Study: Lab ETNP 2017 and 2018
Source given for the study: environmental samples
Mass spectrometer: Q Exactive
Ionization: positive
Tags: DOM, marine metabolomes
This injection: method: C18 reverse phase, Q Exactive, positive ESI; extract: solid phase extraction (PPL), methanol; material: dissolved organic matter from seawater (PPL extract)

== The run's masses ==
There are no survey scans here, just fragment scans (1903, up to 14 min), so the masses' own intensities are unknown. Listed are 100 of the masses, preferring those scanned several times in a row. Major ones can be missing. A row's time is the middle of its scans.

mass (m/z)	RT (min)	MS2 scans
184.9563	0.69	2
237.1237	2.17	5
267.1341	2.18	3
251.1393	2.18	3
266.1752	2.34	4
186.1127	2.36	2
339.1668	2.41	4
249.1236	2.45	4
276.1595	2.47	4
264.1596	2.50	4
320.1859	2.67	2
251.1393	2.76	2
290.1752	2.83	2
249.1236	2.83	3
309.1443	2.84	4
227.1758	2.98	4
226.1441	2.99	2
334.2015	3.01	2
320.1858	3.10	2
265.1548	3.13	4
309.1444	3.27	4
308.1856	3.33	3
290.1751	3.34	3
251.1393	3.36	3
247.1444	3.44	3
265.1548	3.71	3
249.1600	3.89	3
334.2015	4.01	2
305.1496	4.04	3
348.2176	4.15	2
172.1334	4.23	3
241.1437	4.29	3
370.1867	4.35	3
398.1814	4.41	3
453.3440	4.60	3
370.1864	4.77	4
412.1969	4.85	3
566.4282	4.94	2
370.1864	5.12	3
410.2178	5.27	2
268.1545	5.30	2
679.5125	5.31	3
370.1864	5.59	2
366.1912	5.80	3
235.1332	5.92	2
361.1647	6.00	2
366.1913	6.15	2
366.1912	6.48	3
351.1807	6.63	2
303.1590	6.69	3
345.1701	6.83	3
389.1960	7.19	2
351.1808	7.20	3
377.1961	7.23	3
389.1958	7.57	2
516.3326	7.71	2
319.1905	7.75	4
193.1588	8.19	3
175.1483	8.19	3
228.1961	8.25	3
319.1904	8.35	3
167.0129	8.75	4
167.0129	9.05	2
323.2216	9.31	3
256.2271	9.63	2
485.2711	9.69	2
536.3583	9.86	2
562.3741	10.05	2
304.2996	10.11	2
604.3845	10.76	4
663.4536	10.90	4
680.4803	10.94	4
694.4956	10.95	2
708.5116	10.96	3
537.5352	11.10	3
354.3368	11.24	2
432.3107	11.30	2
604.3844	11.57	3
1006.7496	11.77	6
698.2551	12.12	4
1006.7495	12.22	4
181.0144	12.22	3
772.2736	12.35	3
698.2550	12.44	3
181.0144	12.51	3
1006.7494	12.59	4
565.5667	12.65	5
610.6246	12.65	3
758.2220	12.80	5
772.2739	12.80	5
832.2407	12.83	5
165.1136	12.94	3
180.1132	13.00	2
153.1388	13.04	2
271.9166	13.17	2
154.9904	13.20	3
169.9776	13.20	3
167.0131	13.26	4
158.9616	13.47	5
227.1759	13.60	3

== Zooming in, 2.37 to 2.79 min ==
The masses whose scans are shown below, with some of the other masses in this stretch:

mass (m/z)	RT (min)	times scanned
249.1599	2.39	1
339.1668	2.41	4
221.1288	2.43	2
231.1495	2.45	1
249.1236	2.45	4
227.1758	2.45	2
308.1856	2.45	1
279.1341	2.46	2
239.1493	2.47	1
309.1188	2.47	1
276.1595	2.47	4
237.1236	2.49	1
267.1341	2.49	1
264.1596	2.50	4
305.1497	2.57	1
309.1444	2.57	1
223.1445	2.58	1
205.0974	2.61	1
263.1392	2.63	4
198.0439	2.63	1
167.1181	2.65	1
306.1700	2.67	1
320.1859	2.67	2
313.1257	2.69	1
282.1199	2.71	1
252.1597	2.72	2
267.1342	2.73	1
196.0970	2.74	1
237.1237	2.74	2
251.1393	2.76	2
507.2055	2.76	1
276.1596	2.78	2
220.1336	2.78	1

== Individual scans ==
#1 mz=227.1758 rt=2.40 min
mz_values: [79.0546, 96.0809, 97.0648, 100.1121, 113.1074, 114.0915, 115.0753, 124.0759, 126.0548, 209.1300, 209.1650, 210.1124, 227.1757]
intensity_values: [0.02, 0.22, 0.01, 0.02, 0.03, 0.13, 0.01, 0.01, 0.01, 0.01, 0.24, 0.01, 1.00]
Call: Composition C12H23N2O2+; not identified further.
Peak formulas, by exact mass: 79.0546 C6H7+; 96.0809 C6H10N+; 100.1121 C6H14N+; 113.1074 C6H13N2+; 114.0915 C6H12NO+; 115.0753 C6H11O2+; 209.1650 C12H21N2O+ (loss of H2O); 227.1757 C12H23N2O2+ (precursor)

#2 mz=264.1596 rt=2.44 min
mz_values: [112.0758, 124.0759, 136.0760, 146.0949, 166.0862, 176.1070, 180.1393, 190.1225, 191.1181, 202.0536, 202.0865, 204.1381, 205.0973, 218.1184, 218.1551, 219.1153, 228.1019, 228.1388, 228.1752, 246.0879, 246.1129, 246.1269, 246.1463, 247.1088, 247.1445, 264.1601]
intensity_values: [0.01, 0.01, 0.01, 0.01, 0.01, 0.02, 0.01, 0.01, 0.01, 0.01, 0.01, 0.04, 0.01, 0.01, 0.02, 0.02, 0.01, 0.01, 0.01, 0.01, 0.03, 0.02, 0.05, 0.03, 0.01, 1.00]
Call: Composition C15H22NO3+; not identified further. A better scan would help confirm this.

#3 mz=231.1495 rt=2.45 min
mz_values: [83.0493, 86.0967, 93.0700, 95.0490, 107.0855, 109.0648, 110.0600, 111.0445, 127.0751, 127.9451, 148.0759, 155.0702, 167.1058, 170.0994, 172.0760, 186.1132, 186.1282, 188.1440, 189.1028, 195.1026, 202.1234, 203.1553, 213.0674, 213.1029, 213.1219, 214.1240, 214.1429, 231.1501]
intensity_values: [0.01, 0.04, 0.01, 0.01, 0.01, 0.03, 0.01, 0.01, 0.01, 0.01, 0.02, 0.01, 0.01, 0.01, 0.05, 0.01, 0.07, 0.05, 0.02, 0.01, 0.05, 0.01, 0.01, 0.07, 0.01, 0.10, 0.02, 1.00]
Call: Composition C14H19N2O+; not identified further.
Peak formulas, by exact mass: 83.0493 C5H7O+; 86.0967 C5H12N+; 93.0700 C7H9+; 95.0490 C6H7O+; 107.0855 C8H11+; 109.0648 C7H9O+; 110.0600 C6H8NO+; 148.0759 C9H10NO+ (loss of C5H9N); 172.0760 C11H10NO+ (loss of C3H9N); 186.1282 C13H16N+ (loss of CH3NO); 188.1440 C13H18N+ (loss of HNCO); 189.1028 C11H13N2O+ (loss of C3H6); 202.1234 C13H16NO+ (loss of CH3N); 231.1501 C14H19N2O+ (precursor)

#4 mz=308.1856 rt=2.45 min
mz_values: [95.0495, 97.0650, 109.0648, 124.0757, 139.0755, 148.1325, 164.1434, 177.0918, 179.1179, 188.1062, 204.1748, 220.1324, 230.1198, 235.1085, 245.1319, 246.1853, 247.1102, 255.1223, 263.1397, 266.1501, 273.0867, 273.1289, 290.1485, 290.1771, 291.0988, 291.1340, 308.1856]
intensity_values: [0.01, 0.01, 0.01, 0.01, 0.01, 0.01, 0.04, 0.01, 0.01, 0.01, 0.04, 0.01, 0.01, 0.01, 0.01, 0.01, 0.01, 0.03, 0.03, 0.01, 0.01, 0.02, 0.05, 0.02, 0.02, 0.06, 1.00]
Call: Tentative composition C17H26NO4+. This spectrum alone may not be enough to confirm it.

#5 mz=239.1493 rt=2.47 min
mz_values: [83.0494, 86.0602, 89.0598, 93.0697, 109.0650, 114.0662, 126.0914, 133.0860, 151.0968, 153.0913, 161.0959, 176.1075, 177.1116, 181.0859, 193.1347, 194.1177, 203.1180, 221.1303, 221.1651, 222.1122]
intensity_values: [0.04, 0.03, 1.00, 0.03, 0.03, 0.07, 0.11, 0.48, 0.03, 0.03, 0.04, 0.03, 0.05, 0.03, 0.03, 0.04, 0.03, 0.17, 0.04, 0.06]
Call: By mass alone: 133.0860 C6H13O3+, 126.0914 C7H12NO+, 114.0662 C4H8N3O+, 89.0598 C4H9O2+. Commonly read as 133.0860 (polyethylene glycol unit), 89.0598 (polyethylene glycol unit), though other structures fit. No formula scored well. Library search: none.

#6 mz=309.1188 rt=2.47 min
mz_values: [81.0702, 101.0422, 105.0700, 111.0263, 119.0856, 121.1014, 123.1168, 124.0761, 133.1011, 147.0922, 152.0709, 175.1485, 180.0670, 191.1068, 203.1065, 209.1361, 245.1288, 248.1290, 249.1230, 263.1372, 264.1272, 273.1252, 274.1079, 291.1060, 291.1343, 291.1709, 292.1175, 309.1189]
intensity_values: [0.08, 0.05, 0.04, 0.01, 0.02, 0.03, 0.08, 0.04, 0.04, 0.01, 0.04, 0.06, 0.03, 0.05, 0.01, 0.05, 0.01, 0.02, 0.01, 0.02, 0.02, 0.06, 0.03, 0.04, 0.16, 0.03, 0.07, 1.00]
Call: By mass alone: 152.0709 C8H10NO2+, 147.0922 C9H11N2+, 124.0761 C7H10NO+, 105.0700 C8H9+, 81.0702 C6H9+. No formula scored well. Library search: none.

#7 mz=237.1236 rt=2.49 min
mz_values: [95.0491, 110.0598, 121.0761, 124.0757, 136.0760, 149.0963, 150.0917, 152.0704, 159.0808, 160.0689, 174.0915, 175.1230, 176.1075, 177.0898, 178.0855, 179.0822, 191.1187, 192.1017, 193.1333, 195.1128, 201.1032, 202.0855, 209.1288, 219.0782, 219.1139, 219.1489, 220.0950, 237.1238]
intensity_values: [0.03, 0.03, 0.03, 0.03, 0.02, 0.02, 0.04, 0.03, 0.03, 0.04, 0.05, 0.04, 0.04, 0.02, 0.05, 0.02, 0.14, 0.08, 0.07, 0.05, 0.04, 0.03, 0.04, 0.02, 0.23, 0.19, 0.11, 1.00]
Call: Composition C12H17N2O3+; not identified further.
Peak formulas, by exact mass: 95.0491 C6H7O+; 110.0598 C6H8NO+; 121.0761 C7H9N2+; 124.0757 C7H10NO+; 136.0760 C8H10NO+; 149.0963 C10H13O+ (loss of C2H4N2O2); 150.0917 C9H12NO+ (loss of C3H5NO2); 152.0704 C8H10NO2+ (loss of C4H7NO); 159.0808 C11H11O+ (loss of CH6N2O2); 174.0915 C11H12NO+ (loss of CH5NO2); 175.1230 C11H15N2+ (loss of CH2O3); 176.1075 C11H14NO+ (loss of CH3NO2); 178.0855 C10H12NO2+ (loss of C2H5NO); 179.0822 C9H11N2O2+ (loss of C3H6O); 191.1187 C11H15N2O+ (loss of CH2O2); 192.1017 C11H14NO2+ (loss of CH3NO); 193.1333 C11H17N2O+ (loss of CO2); 195.1128 C10H15N2O2+ (loss of C2H2O); 201.1032 C12H13N2O+ (loss of 2 H2O); 202.0855 C12H12NO2+ (loss of H2O + NH3); 209.1288 C11H17N2O2+ (loss of CO); 237.1238 C12H17N2O3+ (precursor)

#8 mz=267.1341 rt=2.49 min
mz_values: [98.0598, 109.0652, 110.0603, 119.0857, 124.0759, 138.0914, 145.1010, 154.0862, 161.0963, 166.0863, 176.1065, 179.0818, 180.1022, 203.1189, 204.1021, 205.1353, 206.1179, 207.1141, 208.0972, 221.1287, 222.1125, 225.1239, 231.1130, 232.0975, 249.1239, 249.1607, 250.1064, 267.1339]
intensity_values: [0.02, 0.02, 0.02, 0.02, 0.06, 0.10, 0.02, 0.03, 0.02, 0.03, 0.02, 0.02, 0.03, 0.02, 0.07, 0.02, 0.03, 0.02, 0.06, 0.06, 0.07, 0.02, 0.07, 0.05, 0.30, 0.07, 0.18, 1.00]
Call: Composition C13H19N2O4+; not identified further.
Peak formulas, by exact mass: 98.0598 C5H8NO+; 109.0652 C7H9O+; 110.0603 C6H8NO+; 119.0857 C9H11+; 124.0759 C7H10NO+; 138.0914 C8H12NO+; 145.1010 C11H13+; 154.0862 C8H12NO2+; 161.0963 C11H13O+; 166.0863 C9H12NO2+; 176.1065 C11H14NO+ (loss of C2H5NO3); 179.0818 C9H11N2O2+ (loss of C4H8O2); 180.1022 C10H14NO2+ (loss of C3H5NO2); 204.1021 C12H14NO2+ (loss of CH5NO2); 206.1179 C12H16NO2+ (loss of CH3NO2); 208.0972 C11H14NO3+ (loss of C2H5NO); 221.1287 C12H17N2O2+ (loss of CH2O2); 222.1125 C12H16NO3+ (loss of CH3NO); 225.1239 C11H17N2O3+ (loss of C2H2O); 231.1130 C13H15N2O2+ (loss of 2 H2O); 232.0975 C13H14NO3+ (loss of H2O + NH3); 249.1239 C13H17N2O3+ (loss of H2O); 250.1064 C13H16NO4+ (loss of NH3); 267.1339 C13H19N2O4+ (precursor)

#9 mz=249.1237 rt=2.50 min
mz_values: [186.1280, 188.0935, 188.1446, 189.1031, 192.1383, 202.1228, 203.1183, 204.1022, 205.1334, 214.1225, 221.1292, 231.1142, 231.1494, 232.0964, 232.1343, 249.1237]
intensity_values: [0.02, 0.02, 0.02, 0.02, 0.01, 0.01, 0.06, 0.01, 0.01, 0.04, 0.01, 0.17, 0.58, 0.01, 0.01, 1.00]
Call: Composition C13H17N2O3+; not identified further.

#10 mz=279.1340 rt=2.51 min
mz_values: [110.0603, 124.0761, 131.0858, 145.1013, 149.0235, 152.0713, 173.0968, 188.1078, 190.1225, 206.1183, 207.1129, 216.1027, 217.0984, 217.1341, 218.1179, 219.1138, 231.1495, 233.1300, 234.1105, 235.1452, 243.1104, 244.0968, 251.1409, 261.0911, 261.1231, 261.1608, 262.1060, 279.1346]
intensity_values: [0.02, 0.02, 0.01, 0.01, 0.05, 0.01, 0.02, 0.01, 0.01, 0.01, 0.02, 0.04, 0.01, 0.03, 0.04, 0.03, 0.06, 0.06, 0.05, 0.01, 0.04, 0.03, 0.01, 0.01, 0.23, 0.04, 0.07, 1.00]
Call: Composition C14H19N2O4+; not identified further. Possibly formed in the source.
Peak formulas, by exact mass: 110.0603 C6H8NO+; 124.0761 C7H10NO+; 131.0858 C10H11+; 145.1013 C11H13+; 149.0235 C8H5O3+; 152.0713 C8H10NO2+; 173.0968 C12H13O+; 188.1078 C12H14NO+ (loss of C2H5NO3); 190.1225 C12H16NO+ (loss of C2H3NO3); 206.1183 C12H16NO2+ (loss of C2H3NO2); 207.1129 C11H15N2O2+ (loss of C3H4O2); 216.1027 C13H14NO2+ (loss of CH5NO2); 217.1341 C13H17N2O+ (loss of CH2O3); 218.1179 C13H16NO2+ (loss of CH3NO2); 219.1138 C12H15N2O2+ (loss of C2H4O2); 235.1452 C13H19N2O2+ (loss of CO2); 244.0968 C14H14NO3+ (loss of H2O + NH3); 261.1231 C14H17N2O3+ (loss of H2O); 279.1346 C14H19N2O4+ (precursor)

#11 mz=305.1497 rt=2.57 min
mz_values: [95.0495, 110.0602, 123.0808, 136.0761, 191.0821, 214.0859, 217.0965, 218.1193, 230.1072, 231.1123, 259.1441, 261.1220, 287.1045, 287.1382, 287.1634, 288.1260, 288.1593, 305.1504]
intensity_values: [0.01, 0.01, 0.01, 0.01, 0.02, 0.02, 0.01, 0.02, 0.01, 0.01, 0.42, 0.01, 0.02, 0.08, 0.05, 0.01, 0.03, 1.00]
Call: Composition C16H21N2O4+; not identified further.
Possible structures for C16H20N2O4 [M+H]+ (probability): O=C1CC2OCC=C3CN4CCC5(C(=O)O)C(N1)C2C3CC45: 6%; CCC1=C(C=C2NC(=O)C(CCC(=O)O)=C2C)NC(=O)C1C: 5%; CCC1C(=O)NC(C=C2NC(=O)C(CCC(=O)O)=C2C)=C1C: 4%; something else: 85%
Peak formulas, by exact mass: 259.1441 C15H19N2O2+ (loss of CH2O2); 287.1382 C16H19N2O3+ (loss of H2O); 305.1504 C16H21N2O4+ (precursor)

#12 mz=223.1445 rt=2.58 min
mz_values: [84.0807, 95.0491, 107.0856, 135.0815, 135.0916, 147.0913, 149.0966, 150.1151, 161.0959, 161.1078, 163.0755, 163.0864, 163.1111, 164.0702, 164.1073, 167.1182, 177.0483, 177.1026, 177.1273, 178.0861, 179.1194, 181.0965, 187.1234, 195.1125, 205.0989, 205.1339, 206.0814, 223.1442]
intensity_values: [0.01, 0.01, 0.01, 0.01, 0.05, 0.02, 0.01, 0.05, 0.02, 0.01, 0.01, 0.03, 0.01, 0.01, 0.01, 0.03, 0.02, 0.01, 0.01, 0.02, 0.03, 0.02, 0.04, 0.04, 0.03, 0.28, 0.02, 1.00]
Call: Composition C12H19N2O2+; not identified further.
Peak formulas, by exact mass: 135.0916 C8H11N2+ (loss of C4H8O2); 147.0913 C9H11N2+ (loss of C3H8O2); 150.1151 C9H14N2+•; 161.0959 C11H13O+ (loss of CH6N2O); 161.1078 C10H13N2+ (loss of C2H6O2); 163.0864 C9H11N2O+ (loss of C3H8O); 164.0702 C9H10NO2+ (loss of C3H9N); 164.1073 C10H14NO+ (loss of C2H5NO); 167.1182 C9H15N2O+ (loss of C3H4O); 177.1026 C10H13N2O+ (loss of C2H6O); 178.0861 C10H12NO2+ (loss of C2H7N); 181.0965 C9H13N2O2+ (loss of C3H6); 187.1234 C12H15N2+ (loss of 2 H2O); 195.1125 C10H15N2O2+ (loss of C2H4); 205.1339 C12H17N2O+ (loss of H2O); 223.1442 C12H19N2O2+ (precursor)

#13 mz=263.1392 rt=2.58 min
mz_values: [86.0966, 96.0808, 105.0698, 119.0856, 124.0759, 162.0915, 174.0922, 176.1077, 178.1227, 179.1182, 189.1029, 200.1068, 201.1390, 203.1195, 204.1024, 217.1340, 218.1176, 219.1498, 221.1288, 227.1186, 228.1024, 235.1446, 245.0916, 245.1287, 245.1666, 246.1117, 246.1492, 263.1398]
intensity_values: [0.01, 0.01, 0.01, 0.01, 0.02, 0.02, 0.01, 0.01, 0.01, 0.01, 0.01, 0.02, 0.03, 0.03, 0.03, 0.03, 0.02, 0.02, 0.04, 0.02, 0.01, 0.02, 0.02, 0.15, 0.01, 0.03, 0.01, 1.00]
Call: Composition C14H19N2O3+; not identified further.
Peak formulas, by exact mass: 105.0698 C8H9+; 119.0856 C9H11+; 124.0759 C7H10NO+; 162.0915 C10H12NO+; 176.1077 C11H14NO+ (loss of C3H5NO2); 178.1227 C11H16NO+ (loss of C3H3NO2); 189.1029 C11H13N2O+ (loss of C3H6O2); 200.1068 C13H14NO+ (loss of CH5NO2); 201.1390 C13H17N2+ (loss of CH2O3); 204.1024 C12H14NO2+ (loss of C2H5NO); 217.1340 C13H17N2O+ (loss of CH2O2); 218.1176 C13H16NO2+ (loss of CH3NO); 219.1498 C13H19N2O+ (loss of CO2); 221.1288 C12H17N2O2+ (loss of C2H2O); 227.1186 C14H15N2O+ (loss of 2 H2O); 228.1024 C14H14NO2+ (loss of H2O + NH3); 235.1446 C13H19N2O2+ (loss of CO); 245.1287 C14H17N2O2+ (loss of H2O); 246.1117 C14H16NO3+ (loss of NH3); 263.1398 C14H19N2O3+ (precursor)

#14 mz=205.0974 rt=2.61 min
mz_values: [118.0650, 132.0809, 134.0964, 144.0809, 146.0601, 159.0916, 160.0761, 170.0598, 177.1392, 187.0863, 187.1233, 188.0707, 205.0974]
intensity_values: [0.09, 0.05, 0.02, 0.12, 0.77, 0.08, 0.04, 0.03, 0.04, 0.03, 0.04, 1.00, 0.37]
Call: C11H12N2O2, seen as [M+H]+. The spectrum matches Tryptophan, NC(Cc1c[nH]c2ccccc12)C(=O)O (MSI level 2). The spectrum does not separate it from O=C(O)CNCc1c[nH]c2ccccc12. (Organoheterocyclic compounds / Indoles and derivatives).
Peak formulas, by exact mass: 118.0650 C8H8N+ (loss of C3H5NO2); 132.0809 C9H10N+ (loss of C2H3NO2); 144.0809 C10H10N+ (loss of CH3NO2); 146.0601 C9H8NO+ (loss of C2H5NO); 159.0916 C10H11N2+ (loss of CH2O2); 160.0761 C10H10NO+ (loss of CH3NO); 170.0598 C11H8NO+ (loss of H2O + NH3); 188.0707 C11H10NO2+ (loss of NH3); 205.0974 C11H13N2O2+ (precursor)

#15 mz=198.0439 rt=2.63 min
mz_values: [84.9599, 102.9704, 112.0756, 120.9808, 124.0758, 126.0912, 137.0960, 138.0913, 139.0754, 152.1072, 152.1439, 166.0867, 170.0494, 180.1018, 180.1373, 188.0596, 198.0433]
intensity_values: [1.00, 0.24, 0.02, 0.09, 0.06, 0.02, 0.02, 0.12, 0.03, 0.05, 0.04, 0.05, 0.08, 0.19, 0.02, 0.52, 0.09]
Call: Likely calcium adduct ion: CaC7H12NO3+.

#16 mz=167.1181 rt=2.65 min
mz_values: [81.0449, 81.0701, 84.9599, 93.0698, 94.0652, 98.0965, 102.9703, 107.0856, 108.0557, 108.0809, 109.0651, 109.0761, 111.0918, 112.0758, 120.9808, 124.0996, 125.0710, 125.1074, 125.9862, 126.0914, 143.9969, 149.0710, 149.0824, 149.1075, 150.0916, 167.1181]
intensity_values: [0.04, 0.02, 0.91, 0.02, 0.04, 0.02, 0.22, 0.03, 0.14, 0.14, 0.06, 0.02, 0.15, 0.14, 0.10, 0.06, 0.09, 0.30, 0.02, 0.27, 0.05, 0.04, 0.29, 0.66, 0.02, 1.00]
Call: Likely formula C9H14N2O ([M+H]+, ion C9H15N2O+).
Peak formulas, by exact mass: 81.0449 C4H5N2+ (loss of C5H10O); 94.0652 C6H8N+ (loss of C3H7NO); 108.0809 C7H10N+ (loss of C2H5NO); 109.0651 C7H9O+ (loss of C2H6N2); 111.0918 C6H11N2+ (loss of C3H4O); 112.0758 C6H10NO+ (loss of C3H5N); 125.0710 C6H9N2O+ (loss of C3H6); 125.1074 C7H13N2+ (loss of C2H2O); 126.0914 C7H12NO+ (loss of C2H3N); 149.1075 C9H13N2+ (loss of H2O); 167.1181 C9H15N2O+ (precursor)

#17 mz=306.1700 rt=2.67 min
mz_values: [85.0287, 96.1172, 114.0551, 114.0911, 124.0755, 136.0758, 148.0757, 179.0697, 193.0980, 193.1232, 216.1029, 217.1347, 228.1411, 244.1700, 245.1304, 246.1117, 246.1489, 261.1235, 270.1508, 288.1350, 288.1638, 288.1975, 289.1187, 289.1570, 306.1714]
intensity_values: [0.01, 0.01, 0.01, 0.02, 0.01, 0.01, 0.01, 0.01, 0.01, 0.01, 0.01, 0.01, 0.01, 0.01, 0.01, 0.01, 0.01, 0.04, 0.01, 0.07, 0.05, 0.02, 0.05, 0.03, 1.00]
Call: Tentative composition C17H24NO4+.

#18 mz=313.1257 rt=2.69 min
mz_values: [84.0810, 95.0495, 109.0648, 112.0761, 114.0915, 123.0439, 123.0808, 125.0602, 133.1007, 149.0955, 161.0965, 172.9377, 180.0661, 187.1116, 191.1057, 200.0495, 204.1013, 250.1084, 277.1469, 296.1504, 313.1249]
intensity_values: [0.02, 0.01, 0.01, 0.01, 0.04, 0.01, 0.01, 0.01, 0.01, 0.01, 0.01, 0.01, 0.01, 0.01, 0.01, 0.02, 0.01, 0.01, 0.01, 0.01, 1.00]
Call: By mass alone: 133.1007 C10H13+, 125.0602 C7H9O2+, 123.0808 C8H11O+, 123.0439 C7H7O2+, 114.0915 C6H12NO+, 112.0761 C6H10NO+, 109.0648 C7H9O+, 95.0495 C6H7O+, 84.0810 C5H10N+. Commonly read as 84.0810 (lysine or pipecolate immonium), though other structures fit. No formula scored well. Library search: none.

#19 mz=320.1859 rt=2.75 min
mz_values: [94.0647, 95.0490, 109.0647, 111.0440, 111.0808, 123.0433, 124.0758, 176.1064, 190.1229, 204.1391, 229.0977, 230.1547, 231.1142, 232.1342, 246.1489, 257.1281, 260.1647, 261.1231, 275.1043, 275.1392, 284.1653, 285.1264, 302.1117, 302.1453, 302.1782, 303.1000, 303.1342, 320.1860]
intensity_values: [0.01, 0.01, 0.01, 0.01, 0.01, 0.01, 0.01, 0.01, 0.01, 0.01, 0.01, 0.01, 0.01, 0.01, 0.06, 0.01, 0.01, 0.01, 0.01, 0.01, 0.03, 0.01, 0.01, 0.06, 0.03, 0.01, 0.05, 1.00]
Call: Composition C18H26NO4+; not identified further. A better scan would help confirm this.

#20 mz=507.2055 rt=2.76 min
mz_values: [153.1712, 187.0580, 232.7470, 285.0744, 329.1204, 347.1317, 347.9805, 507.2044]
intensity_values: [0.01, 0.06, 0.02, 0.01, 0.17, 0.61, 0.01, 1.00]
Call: Tentative composition C20H36NaO13+.
Peak formulas, by exact mass: 187.0580 C6H12NaO5+; 329.1204 C13H22NaO8+; 347.1317 C13H24NaO9+; 507.2044 C20H36NaO13+ (precursor)

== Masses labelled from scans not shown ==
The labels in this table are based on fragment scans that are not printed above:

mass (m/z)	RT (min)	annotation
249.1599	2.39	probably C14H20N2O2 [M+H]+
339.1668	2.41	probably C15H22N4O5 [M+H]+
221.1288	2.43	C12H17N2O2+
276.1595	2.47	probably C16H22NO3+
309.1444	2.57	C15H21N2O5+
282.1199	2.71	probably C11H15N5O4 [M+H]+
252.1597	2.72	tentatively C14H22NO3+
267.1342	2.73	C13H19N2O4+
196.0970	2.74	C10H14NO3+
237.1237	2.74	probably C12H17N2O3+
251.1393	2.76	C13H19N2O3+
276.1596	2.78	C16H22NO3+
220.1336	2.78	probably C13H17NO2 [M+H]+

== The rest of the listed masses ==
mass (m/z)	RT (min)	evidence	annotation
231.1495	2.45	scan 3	C14H19N2O+
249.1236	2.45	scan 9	probably C13H17N2O3+
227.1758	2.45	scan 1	C12H23N2O2+
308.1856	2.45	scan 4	tentatively C17H26NO4+
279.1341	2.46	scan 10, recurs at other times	C14H19N2O4+ (perhaps background, or a peak's tail)
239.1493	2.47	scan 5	unknown
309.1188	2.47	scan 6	unknown
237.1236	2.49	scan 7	C12H17N2O3+
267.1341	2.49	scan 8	C13H19N2O4+
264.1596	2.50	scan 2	probably C15H22NO3+
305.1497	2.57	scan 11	C16H21N2O4+
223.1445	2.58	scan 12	C12H19N2O2+
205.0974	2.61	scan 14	putatively Tryptophan or an isomer, C11H12N2O2 [M+H]+
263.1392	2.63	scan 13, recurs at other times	C14H19N2O3+ (perhaps background, or a peak's tail)
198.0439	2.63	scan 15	probably a calcium adduct ion
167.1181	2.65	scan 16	probably C9H14N2O [M+H]+
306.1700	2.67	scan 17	tentatively C17H24NO4+
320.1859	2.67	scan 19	probably C18H26NO4+
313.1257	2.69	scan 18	unknown
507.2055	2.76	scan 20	tentatively C20H36NaO13+